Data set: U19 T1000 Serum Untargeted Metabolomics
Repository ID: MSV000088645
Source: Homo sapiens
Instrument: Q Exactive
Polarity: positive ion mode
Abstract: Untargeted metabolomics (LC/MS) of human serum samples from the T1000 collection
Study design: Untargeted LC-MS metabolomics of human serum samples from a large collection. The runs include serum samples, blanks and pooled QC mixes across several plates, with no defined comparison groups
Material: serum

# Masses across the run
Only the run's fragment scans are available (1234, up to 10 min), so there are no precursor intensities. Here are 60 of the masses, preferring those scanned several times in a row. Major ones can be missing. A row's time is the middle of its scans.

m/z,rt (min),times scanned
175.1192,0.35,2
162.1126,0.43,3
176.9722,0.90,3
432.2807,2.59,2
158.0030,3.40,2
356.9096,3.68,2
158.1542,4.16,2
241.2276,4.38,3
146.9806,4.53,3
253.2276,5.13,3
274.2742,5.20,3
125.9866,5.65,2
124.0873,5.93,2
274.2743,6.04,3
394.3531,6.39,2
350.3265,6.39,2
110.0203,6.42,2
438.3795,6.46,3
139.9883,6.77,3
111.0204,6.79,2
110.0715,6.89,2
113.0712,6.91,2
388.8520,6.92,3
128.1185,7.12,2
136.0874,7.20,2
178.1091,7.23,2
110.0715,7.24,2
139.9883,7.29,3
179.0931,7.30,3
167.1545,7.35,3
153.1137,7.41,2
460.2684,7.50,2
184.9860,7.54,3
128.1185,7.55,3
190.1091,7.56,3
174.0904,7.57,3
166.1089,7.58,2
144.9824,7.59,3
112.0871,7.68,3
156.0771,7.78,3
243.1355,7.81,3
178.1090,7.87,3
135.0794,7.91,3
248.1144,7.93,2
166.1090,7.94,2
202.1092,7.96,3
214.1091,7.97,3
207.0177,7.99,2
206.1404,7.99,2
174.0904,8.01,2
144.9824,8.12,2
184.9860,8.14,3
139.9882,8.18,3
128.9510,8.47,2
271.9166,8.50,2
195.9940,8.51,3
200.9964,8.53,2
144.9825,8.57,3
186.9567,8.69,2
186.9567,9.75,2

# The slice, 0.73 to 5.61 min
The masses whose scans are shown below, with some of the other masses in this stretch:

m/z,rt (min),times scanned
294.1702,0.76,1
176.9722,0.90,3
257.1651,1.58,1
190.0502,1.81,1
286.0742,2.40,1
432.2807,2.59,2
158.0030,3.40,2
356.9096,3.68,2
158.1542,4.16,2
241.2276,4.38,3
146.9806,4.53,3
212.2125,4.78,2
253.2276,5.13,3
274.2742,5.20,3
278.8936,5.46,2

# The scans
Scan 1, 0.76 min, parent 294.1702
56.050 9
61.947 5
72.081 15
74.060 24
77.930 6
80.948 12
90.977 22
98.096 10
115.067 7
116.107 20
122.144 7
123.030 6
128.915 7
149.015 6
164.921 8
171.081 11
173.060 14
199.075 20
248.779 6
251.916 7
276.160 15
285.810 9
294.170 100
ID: The ion is C16H24NO4+.

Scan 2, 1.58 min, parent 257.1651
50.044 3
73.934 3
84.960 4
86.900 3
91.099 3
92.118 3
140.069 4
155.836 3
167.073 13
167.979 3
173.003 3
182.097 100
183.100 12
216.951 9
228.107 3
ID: Formula candidates: C16H21N2O+, score 0.41.

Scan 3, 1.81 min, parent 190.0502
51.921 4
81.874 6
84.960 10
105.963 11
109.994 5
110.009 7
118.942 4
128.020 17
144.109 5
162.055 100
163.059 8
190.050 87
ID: Tentative composition C10H8NO3+. The call may need more than this one scan.
Fragment ions: 162.055: C9H8NO2+ loss of CO; 190.050: C10H8NO3+ precursor
Possible structures for C10H7NO3 [M+H]+ (probability): 0.40 Kynurenic acid, O=C(O)c1cc(=O)c2ccccc2[nH]1; 0.04 8-hydroxy-2-quinolinecarboxylic acid, O=C(O)c1ccc2cccc(O)c2n1; 0.56 not listed

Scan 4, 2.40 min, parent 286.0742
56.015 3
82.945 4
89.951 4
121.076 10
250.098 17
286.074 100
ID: Likely formula C15H12ClN3O ([M+H]+, ion C15H13ClN3O+).
Fragment ions: 121.076: C7H9N2+; 250.098: C15H12N3O+ loss of HCl; 286.074: C15H13ClN3O+ precursor

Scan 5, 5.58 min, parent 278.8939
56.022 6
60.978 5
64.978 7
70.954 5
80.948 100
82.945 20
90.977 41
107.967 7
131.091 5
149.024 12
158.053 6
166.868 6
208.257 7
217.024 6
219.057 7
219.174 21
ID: Reads as inorganic or metal-containing ion.

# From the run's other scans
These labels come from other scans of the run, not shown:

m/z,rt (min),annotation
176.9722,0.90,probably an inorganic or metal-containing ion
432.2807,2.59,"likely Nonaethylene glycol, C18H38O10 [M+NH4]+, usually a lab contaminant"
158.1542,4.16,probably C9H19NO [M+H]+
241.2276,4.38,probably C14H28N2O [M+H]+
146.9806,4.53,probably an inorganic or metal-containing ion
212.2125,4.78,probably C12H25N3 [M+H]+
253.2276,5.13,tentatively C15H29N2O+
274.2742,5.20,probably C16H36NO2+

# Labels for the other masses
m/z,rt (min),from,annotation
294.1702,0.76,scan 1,probably C16H24NO4+
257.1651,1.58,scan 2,unknown
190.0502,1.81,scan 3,tentatively C10H8NO3+
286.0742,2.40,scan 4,probably C15H12ClN3O [M+H]+
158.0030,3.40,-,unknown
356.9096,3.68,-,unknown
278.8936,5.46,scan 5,probably an inorganic or metal-containing ion